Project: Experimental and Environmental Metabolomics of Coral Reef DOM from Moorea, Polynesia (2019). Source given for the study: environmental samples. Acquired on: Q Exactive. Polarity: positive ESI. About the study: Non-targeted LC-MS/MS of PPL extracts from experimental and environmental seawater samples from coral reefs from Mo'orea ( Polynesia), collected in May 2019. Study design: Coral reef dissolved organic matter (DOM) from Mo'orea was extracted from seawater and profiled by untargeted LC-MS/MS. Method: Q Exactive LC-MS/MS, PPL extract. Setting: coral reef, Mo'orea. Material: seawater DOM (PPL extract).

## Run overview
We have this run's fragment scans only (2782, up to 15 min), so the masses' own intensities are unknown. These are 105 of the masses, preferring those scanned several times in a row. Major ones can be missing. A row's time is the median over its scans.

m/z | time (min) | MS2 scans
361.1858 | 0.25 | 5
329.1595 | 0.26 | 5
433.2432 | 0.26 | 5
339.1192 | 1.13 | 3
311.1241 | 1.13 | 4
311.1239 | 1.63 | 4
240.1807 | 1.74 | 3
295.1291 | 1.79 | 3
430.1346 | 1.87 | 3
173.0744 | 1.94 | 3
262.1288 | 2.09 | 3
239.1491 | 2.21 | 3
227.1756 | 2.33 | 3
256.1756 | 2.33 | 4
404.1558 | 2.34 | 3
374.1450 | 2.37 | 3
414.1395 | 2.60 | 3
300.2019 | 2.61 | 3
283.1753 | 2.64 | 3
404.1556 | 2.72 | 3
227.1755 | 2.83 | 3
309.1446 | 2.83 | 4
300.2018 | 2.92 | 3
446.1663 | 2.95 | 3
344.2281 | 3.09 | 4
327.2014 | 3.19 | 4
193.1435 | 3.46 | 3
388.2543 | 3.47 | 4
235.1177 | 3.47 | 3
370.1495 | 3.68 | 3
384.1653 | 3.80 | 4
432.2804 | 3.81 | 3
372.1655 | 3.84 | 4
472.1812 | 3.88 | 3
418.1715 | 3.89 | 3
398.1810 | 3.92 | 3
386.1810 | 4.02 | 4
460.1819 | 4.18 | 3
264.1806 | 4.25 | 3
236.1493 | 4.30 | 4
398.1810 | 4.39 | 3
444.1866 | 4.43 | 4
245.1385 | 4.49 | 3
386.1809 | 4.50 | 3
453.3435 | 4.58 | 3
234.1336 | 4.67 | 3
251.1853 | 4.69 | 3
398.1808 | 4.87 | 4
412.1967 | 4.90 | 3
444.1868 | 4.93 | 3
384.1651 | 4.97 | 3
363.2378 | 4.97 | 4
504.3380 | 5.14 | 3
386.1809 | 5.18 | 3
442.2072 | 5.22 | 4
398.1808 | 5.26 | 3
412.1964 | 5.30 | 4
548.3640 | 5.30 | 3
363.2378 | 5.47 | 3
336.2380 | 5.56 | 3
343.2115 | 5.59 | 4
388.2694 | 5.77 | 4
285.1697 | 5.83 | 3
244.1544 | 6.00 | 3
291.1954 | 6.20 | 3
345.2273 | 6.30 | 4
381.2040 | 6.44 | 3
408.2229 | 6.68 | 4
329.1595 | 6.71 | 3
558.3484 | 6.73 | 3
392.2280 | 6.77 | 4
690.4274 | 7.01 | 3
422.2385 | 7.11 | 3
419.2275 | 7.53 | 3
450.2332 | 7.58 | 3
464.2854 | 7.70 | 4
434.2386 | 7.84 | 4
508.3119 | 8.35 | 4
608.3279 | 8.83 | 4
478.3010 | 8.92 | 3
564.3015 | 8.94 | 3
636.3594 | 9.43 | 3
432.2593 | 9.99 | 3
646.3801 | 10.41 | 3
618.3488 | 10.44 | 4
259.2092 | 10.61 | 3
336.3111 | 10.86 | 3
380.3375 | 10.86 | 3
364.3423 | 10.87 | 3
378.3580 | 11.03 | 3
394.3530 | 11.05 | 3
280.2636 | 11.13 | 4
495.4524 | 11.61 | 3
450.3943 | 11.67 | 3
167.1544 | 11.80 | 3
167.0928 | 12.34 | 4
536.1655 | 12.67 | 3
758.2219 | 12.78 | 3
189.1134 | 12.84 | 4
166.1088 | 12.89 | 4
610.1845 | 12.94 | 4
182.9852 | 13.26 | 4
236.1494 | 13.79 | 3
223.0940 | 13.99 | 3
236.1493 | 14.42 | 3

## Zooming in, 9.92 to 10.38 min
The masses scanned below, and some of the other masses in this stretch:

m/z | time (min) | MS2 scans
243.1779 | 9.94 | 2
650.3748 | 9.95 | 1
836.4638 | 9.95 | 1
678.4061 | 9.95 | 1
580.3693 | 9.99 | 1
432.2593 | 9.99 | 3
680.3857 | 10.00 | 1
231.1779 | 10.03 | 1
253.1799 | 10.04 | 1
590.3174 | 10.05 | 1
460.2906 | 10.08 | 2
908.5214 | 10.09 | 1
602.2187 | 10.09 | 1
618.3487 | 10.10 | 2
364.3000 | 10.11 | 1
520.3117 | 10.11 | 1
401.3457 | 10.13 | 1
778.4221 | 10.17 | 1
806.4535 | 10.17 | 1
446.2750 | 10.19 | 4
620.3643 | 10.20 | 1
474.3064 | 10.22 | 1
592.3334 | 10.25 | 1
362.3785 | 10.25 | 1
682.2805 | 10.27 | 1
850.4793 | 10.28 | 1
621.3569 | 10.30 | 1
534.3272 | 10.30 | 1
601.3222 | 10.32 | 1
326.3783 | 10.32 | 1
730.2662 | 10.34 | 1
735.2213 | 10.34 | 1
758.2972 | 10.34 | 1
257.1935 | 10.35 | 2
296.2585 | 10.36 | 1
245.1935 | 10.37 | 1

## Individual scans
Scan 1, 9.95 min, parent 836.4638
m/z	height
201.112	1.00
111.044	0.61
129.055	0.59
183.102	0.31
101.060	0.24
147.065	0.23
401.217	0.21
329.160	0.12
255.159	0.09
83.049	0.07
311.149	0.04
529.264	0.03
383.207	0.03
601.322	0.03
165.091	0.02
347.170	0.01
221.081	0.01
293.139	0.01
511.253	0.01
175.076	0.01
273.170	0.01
Likely formula C40H66O17 ([M+NH4]+, ion C40H70NO17+).
Candidates for C40H66O17 [M+NH4]+, with the chance of each: O=C(O)CCCCC(=O)OCCCCOC(=O)CCCCC(=O)OCCCCOC(=O)CCCCC(=O)OCCCCOC(=O)CCCCC(=O)OCCCCO (in silico) 20%; other 80%
Peak formulas, by exact mass: 83.049 C5H7O+; 101.060 C5H9O2+; 111.044 C6H7O2+; 147.065 C6H11O4+; 183.102 C10H15O3+; 201.112 C10H17O4+; 255.159 C14H23O4+; 329.160 C16H25O7+; 401.217 C20H33O8+

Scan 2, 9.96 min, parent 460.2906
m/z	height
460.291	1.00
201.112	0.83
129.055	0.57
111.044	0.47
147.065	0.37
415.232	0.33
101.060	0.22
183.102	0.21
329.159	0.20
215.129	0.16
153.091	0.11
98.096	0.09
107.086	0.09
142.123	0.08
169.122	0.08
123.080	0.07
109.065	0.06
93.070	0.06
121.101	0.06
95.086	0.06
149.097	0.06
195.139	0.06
Ion formula probably C23H42NO8+.
Peak formulas, by exact mass: 93.070 C7H9+; 95.086 C7H11+; 101.060 C5H9O2+; 107.086 C8H11+; 109.065 C7H9O+; 111.044 C6H7O2+; 121.101 C9H13+; 123.080 C8H11O+; 147.065 C6H11O4+; 149.097 C10H13O+; 153.091 C9H13O2+; 169.122 C10H17O2+; 183.102 C10H15O3+; 195.139 C12H19O2+; 201.112 C10H17O4+; 215.129 C11H19O4+; 329.159 C16H25O7+ (C7H17NO lost); 415.232 C21H35O8+ (C2H7N lost); 460.291 precursor

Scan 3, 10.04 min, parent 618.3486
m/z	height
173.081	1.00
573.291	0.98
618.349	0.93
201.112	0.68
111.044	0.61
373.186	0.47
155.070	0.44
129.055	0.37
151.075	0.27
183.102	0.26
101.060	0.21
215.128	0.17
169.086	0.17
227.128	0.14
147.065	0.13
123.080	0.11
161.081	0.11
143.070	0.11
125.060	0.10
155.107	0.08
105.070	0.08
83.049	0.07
[M+NH4]+ of C30H48O12; a weak lead is (AA-BD)3 cyclic, O=C1CCCCC(=O)OCCCCOC(=O)CCCCC(=O)OCCCCOC(=O)CCCCC(=O)OCCCCO1 or something close to it.
Candidates for C30H48O12 [M+NH4]+, with the chance of each: (AA-BD)3 cyclic, O=C1CCCCC(=O)OCCCCOC(=O)CCCCC(=O)OCCCCOC(=O)CCCCC(=O)OCCCCO1 19%; other 81%
Peak formulas, by exact mass: 83.049 C5H7O+; 101.060 C5H9O2+; 105.070 C8H9+; 111.044 C6H7O2+; 123.080 C8H11O+; 125.060 C7H9O2+; 143.070 C7H11O3+; 147.065 C6H11O4+; 151.075 C9H11O2+; 155.070 C8H11O3+; 155.107 C9H15O2+; 161.081 C7H13O4+; 169.086 C9H13O3+; 173.081 C8H13O4+; 183.102 C10H15O3+; 201.112 C10H17O4+; 215.128 C11H19O4+; 227.128 C12H19O4+; 373.186 C18H29O8+; 573.291 C28H45O12+ (C2H7N lost); 618.349 precursor

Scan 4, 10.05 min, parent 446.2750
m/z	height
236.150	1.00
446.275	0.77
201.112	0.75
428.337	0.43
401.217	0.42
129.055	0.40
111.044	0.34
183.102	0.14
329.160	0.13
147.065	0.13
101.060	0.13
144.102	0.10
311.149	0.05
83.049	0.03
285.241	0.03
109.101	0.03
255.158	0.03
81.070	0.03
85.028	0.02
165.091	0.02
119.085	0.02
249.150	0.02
Ion formula probably C22H40NO8+.
Peak formulas, by exact mass: 101.060 C5H9O2+; 111.044 C6H7O2+; 144.102 C7H14NO2+; 147.065 C6H11O4+; 183.102 C10H15O3+; 201.112 C10H17O4+; 236.150 C10H22NO5+; 329.160 C16H25O7+ (C6H15NO lost); 401.217 C20H33O8+ (C2H7N lost); 446.275 precursor

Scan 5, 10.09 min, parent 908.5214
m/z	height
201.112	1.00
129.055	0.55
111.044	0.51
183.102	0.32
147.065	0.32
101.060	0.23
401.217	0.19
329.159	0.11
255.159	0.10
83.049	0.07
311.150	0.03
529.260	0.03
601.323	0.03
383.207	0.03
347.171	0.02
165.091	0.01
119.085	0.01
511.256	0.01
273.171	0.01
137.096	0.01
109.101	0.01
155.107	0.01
Likely formula C44H74O18 ([M+NH4]+, ion C44H78NO18+).
Peak formulas, by exact mass: 83.049 C5H7O+; 101.060 C5H9O2+; 111.044 C6H7O2+; 147.065 C6H11O4+; 183.102 C10H15O3+; 201.112 C10H17O4+; 255.159 C14H23O4+; 329.159 C16H25O7+; 401.217 C20H33O8+

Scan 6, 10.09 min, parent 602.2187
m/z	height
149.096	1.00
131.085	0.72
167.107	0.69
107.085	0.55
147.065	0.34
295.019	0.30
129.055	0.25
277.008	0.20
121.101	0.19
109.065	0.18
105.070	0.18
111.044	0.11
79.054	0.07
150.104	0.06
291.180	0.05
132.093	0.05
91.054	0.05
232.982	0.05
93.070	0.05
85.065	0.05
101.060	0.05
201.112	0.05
By mass alone: 149.096 C10H13O+, 147.065 C6H11O4+, 131.085 C10H11+, 121.101 C9H13+, 111.044 C6H7O2+, 109.065 C7H9O+, 107.085 C8H11+, 105.070 C8H9+, 93.070 C7H9+, 91.054 C7H7+, 79.054 C6H7+. Candidate ion formulas, none certain: C21H42NNaO15P+ 0.19. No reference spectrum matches.

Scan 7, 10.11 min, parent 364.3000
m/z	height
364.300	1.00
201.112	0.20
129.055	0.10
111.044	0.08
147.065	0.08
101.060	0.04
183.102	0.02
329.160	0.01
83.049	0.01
By mass alone: 147.065 C6H11O4+, 111.044 C6H7O2+, 101.060 C5H9O2+. No formula scored well. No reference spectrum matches.

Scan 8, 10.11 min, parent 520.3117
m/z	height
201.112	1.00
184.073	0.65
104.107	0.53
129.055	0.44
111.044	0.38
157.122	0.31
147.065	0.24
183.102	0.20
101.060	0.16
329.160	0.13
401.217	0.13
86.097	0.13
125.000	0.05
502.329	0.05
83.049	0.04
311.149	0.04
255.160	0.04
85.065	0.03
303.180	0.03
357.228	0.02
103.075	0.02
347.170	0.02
By mass alone: 157.122 C9H17O2+, 147.065 C6H11O4+, 111.044 C6H7O2+, 104.107 C5H14NO+, 101.060 C5H9O2+, 86.097 C5H12N+. Often a marker: 104.107 (choline); isomers are possible. No formula scored well. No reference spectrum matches.

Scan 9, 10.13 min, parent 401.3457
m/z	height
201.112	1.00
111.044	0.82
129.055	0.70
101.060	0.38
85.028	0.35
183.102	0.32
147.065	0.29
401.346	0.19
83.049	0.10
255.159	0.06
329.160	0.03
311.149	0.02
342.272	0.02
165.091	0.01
Ion formula probably C23H46NO4+. The selected precursor is its M+1 isotope peak.

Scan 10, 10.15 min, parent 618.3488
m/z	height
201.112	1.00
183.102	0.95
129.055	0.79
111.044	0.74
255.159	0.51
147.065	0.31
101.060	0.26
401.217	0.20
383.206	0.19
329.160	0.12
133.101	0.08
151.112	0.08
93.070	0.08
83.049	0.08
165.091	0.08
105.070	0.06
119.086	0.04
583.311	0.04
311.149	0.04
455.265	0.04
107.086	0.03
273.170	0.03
Likely (AA-BD)3 cyclic, O=C1CCCCC(=O)OCCCCOC(=O)CCCCC(=O)OCCCCOC(=O)CCCCC(=O)OCCCCO1 (C30H48O12, [M+NH4]+). Likely class: Carboxylic acids and derivatives.
Candidates for C30H48O12 [M+NH4]+, with the chance of each: (AA-BD)3 cyclic, O=C1CCCCC(=O)OCCCCOC(=O)CCCCC(=O)OCCCCOC(=O)CCCCC(=O)OCCCCO1 80%; other 20%
Peak formulas, by exact mass: 83.049 C5H7O+; 93.070 C7H9+; 101.060 C5H9O2+; 105.070 C8H9+; 111.044 C6H7O2+; 119.086 C9H11+; 133.101 C10H13+; 147.065 C6H11O4+; 151.112 C10H15O+; 165.091 C10H13O2+; 183.102 C10H15O3+; 201.112 C10H17O4+; 255.159 C14H23O4+; 329.160 C16H25O7+; 383.206 C20H31O7+; 401.217 C20H33O8+; 583.311 C30H47O11+ (H2O + NH3 lost)

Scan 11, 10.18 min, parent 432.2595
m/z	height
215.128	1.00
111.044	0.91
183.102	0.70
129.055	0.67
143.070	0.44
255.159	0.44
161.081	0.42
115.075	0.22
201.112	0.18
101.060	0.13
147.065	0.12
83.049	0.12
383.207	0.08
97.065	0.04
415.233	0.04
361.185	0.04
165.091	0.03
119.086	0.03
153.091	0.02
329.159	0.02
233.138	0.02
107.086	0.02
[M+NH4]+ of C21H34O8; a weak lead is 1,4,11,16-tetraoxacyclopentacosane-5,10,17,25-tetrone, O=C1CCCCCCCC(=O)OCCOC(=O)CCCCC(=O)OCCCCO1 or something close to it.
Peak formulas, by exact mass: 83.049 C5H7O+; 97.065 C6H9O+; 101.060 C5H9O2+; 111.044 C6H7O2+; 115.075 C6H11O2+; 143.070 C7H11O3+; 147.065 C6H11O4+; 161.081 C7H13O4+; 183.102 C10H15O3+; 201.112 C10H17O4+; 215.128 C11H19O4+; 255.159 C14H23O4+ (C7H15NO4 lost); 383.207 C20H31O7+

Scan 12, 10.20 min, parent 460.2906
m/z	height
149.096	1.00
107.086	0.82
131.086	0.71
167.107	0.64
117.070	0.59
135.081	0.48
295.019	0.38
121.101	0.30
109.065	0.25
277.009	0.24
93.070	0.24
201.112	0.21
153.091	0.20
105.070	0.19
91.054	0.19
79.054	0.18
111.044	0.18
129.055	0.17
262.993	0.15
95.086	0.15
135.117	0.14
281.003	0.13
Ion formula probably C23H42NO8+. This ion alone may not settle the call.
Peak formulas, by exact mass: 79.054 C6H7+; 91.054 C7H7+; 93.070 C7H9+; 95.086 C7H11+; 105.070 C8H9+; 107.086 C8H11+; 109.065 C7H9O+; 111.044 C6H7O2+; 117.070 C9H9+; 121.101 C9H13+; 131.086 C10H11+; 135.081 C9H11O+; 135.117 C10H15+; 149.096 C10H13O+; 153.091 C9H13O2+; 167.107 C10H15O2+; 201.112 C10H17O4+

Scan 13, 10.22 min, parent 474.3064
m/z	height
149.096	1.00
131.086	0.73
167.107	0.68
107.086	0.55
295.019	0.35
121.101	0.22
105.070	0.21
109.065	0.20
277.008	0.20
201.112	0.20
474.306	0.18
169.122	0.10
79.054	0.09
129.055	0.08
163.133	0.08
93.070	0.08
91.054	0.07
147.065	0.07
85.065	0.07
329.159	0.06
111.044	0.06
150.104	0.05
Ion formula probably C24H44NO8+. This ion alone may not settle the call.
Peak formulas, by exact mass: 79.054 C6H7+; 85.065 C5H9O+; 91.054 C7H7+; 93.070 C7H9+; 105.070 C8H9+; 107.086 C8H11+; 109.065 C7H9O+; 111.044 C6H7O2+; 121.101 C9H13+; 131.086 C10H11+; 147.065 C6H11O4+; 149.096 C10H13O+; 163.133 C8H19O3+; 167.107 C10H15O2+; 169.122 C10H17O2+; 201.112 C10H17O4+; 474.306 precursor

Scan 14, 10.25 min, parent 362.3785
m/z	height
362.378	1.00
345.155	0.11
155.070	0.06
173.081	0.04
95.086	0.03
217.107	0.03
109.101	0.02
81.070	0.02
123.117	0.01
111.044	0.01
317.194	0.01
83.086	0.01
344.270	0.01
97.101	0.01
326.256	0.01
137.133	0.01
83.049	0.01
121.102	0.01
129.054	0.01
By mass alone: 155.070 C8H11O3+, 137.133 C10H17+, 123.117 C9H15+, 111.044 C6H7O2+, 109.101 C8H13+, 97.101 C7H13+, 95.086 C7H11+, 83.086 C6H11+, 83.049 C5H7O+, 81.070 C6H9+. No formula scored well. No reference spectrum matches.

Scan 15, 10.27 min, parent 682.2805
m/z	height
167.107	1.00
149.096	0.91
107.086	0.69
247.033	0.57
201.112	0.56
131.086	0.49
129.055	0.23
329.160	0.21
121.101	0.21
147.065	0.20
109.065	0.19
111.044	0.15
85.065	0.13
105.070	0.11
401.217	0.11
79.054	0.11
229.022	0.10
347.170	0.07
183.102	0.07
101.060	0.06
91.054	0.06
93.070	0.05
By mass alone: 167.107 C10H15O2+, 149.096 C10H13O+, 147.065 C6H11O4+, 131.086 C10H11+, 121.101 C9H13+, 111.044 C6H7O2+, 109.065 C7H9O+, 107.086 C8H11+, 105.070 C8H9+, 101.060 C5H9O2+, 93.070 C7H9+, 91.054 C7H7+, 85.065 C5H9O+, 79.054 C6H7+. No formula scored well. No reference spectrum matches.

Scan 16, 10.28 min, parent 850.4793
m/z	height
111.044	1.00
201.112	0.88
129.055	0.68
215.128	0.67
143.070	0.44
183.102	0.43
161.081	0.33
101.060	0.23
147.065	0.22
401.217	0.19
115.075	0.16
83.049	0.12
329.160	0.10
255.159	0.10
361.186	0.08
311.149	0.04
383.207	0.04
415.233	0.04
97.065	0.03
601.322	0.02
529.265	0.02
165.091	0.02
Likely formula C41H68O17 ([M+NH4]+, ion C41H72NO17+).
Peak formulas, by exact mass: 83.049 C5H7O+; 101.060 C5H9O2+; 111.044 C6H7O2+; 115.075 C6H11O2+; 143.070 C7H11O3+; 147.065 C6H11O4+; 161.081 C7H13O4+; 183.102 C10H15O3+; 201.112 C10H17O4+; 215.128 C11H19O4+; 255.159 C14H23O4+; 311.149 C16H23O6+; 329.160 C16H25O7+; 361.186 C17H29O8+; 383.207 C20H31O7+; 401.217 C20H33O8+

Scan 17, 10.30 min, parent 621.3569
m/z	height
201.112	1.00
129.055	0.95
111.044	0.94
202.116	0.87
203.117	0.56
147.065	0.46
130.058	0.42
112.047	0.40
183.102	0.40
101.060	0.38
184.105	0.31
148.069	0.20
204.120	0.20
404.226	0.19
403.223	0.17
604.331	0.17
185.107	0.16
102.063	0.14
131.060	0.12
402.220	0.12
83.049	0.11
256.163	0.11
Neutral losses: NH3 to 604.331. By mass alone: 147.065 C6H11O4+, 111.044 C6H7O2+, 101.060 C5H9O2+, 83.049 C5H7O+. No formula scored well. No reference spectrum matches.

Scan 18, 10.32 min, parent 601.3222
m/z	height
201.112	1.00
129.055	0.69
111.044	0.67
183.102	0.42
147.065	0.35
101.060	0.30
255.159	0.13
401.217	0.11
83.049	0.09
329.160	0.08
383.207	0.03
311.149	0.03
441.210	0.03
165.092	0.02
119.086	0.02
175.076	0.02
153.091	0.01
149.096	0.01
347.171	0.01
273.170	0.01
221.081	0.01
Likely (AA-BD)3 cyclic, O=C1CCCCC(=O)OCCCCOC(=O)CCCCC(=O)OCCCCOC(=O)CCCCC(=O)OCCCCO1 or a close isomer (C30H48O12, [M+H]+). Likely class: Carboxylic acids and derivatives.
Candidates for C30H48O12 [M+H]+, with the chance of each: (AA-BD)3 cyclic, O=C1CCCCC(=O)OCCCCOC(=O)CCCCC(=O)OCCCCOC(=O)CCCCC(=O)OCCCCO1 40%; other 60%
Peak formulas, by exact mass: 83.049 C5H7O+; 101.060 C5H9O2+; 111.044 C6H7O2+; 147.065 C6H11O4+; 183.102 C10H15O3+; 201.112 C10H17O4+; 255.159 C14H23O4+; 329.160 C16H25O7+; 401.217 C20H33O8+

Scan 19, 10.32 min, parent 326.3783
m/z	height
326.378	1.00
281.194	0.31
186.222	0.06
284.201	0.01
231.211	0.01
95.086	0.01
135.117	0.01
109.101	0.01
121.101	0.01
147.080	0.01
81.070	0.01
Ion formula probably C22H48N+.

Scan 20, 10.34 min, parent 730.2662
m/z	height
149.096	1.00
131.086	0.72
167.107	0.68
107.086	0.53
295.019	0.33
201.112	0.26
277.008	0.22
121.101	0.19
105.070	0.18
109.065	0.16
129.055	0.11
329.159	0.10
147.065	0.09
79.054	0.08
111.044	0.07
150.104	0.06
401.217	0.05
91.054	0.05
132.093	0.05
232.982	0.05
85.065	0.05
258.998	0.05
By mass alone: 167.107 C10H15O2+, 149.096 C10H13O+, 147.065 C6H11O4+, 131.086 C10H11+, 121.101 C9H13+, 111.044 C6H7O2+, 109.065 C7H9O+, 107.086 C8H11+, 105.070 C8H9+, 91.054 C7H7+, 85.065 C5H9O+, 79.054 C6H7+. Candidate ion formulas, none certain: C27H50NNaO18P+ 0.09. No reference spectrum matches.

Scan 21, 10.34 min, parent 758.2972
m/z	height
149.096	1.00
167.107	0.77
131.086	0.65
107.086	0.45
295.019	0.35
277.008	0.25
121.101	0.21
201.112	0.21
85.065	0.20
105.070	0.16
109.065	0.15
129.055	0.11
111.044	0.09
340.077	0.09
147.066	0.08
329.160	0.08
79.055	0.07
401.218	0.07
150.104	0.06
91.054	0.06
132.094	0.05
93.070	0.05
By mass alone: 167.107 C10H15O2+, 149.096 C10H13O+, 147.066 C6H11O4+, 131.086 C10H11+, 121.101 C9H13+, 111.044 C6H7O2+, 109.065 C7H9O+, 107.086 C8H11+, 105.070 C8H9+, 93.070 C7H9+, 91.054 C7H7+, 85.065 C5H9O+, 79.055 C6H7+. No formula scored well. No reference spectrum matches.

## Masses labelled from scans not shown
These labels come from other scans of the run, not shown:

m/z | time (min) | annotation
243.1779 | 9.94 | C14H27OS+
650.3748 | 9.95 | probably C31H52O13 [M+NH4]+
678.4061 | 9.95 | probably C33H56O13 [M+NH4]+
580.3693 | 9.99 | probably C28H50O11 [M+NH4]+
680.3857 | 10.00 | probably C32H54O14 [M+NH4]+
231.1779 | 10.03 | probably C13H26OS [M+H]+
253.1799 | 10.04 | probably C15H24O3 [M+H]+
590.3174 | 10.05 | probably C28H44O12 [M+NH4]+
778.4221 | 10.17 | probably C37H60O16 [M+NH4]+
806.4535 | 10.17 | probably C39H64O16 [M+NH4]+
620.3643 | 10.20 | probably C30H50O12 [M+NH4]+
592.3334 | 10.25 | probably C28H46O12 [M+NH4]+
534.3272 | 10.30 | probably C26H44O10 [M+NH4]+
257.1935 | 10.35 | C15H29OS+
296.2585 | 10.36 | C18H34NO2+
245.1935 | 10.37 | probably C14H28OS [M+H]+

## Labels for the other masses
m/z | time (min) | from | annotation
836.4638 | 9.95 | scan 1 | probably C40H66O17 [M+NH4]+
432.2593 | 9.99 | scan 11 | tentatively 1,4,11,16-tetraoxacyclopentacosane-5,10,17,25-tetrone or an isomer, C21H34O8 [M+NH4]+, usually a lab contaminant
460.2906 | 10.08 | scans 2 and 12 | tentatively C23H42NO8+
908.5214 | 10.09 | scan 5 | probably C44H74O18 [M+NH4]+
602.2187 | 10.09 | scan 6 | not assigned
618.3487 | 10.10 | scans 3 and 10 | likely (AA-BD)3 cyclic, C30H48O12 [M+NH4]+, usually a lab contaminant
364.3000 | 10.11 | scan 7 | not assigned
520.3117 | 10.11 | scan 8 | not assigned
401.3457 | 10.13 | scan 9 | perhaps an isotope peak of C23H46NO4+
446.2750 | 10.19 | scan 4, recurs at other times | tentatively C22H40NO8+ (perhaps background, or a peak's tail)
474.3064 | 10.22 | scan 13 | tentatively C24H44NO8+
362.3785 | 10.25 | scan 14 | not assigned
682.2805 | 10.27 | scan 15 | not assigned
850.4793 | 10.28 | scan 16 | probably C41H68O17 [M+NH4]+
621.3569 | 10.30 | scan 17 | not assigned
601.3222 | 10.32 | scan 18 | likely (AA-BD)3 cyclic or an isomer, C30H48O12 [M+H]+, usually a lab contaminant
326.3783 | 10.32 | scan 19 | tentatively C22H48N+
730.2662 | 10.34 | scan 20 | not assigned
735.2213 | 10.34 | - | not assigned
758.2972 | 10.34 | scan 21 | not assigned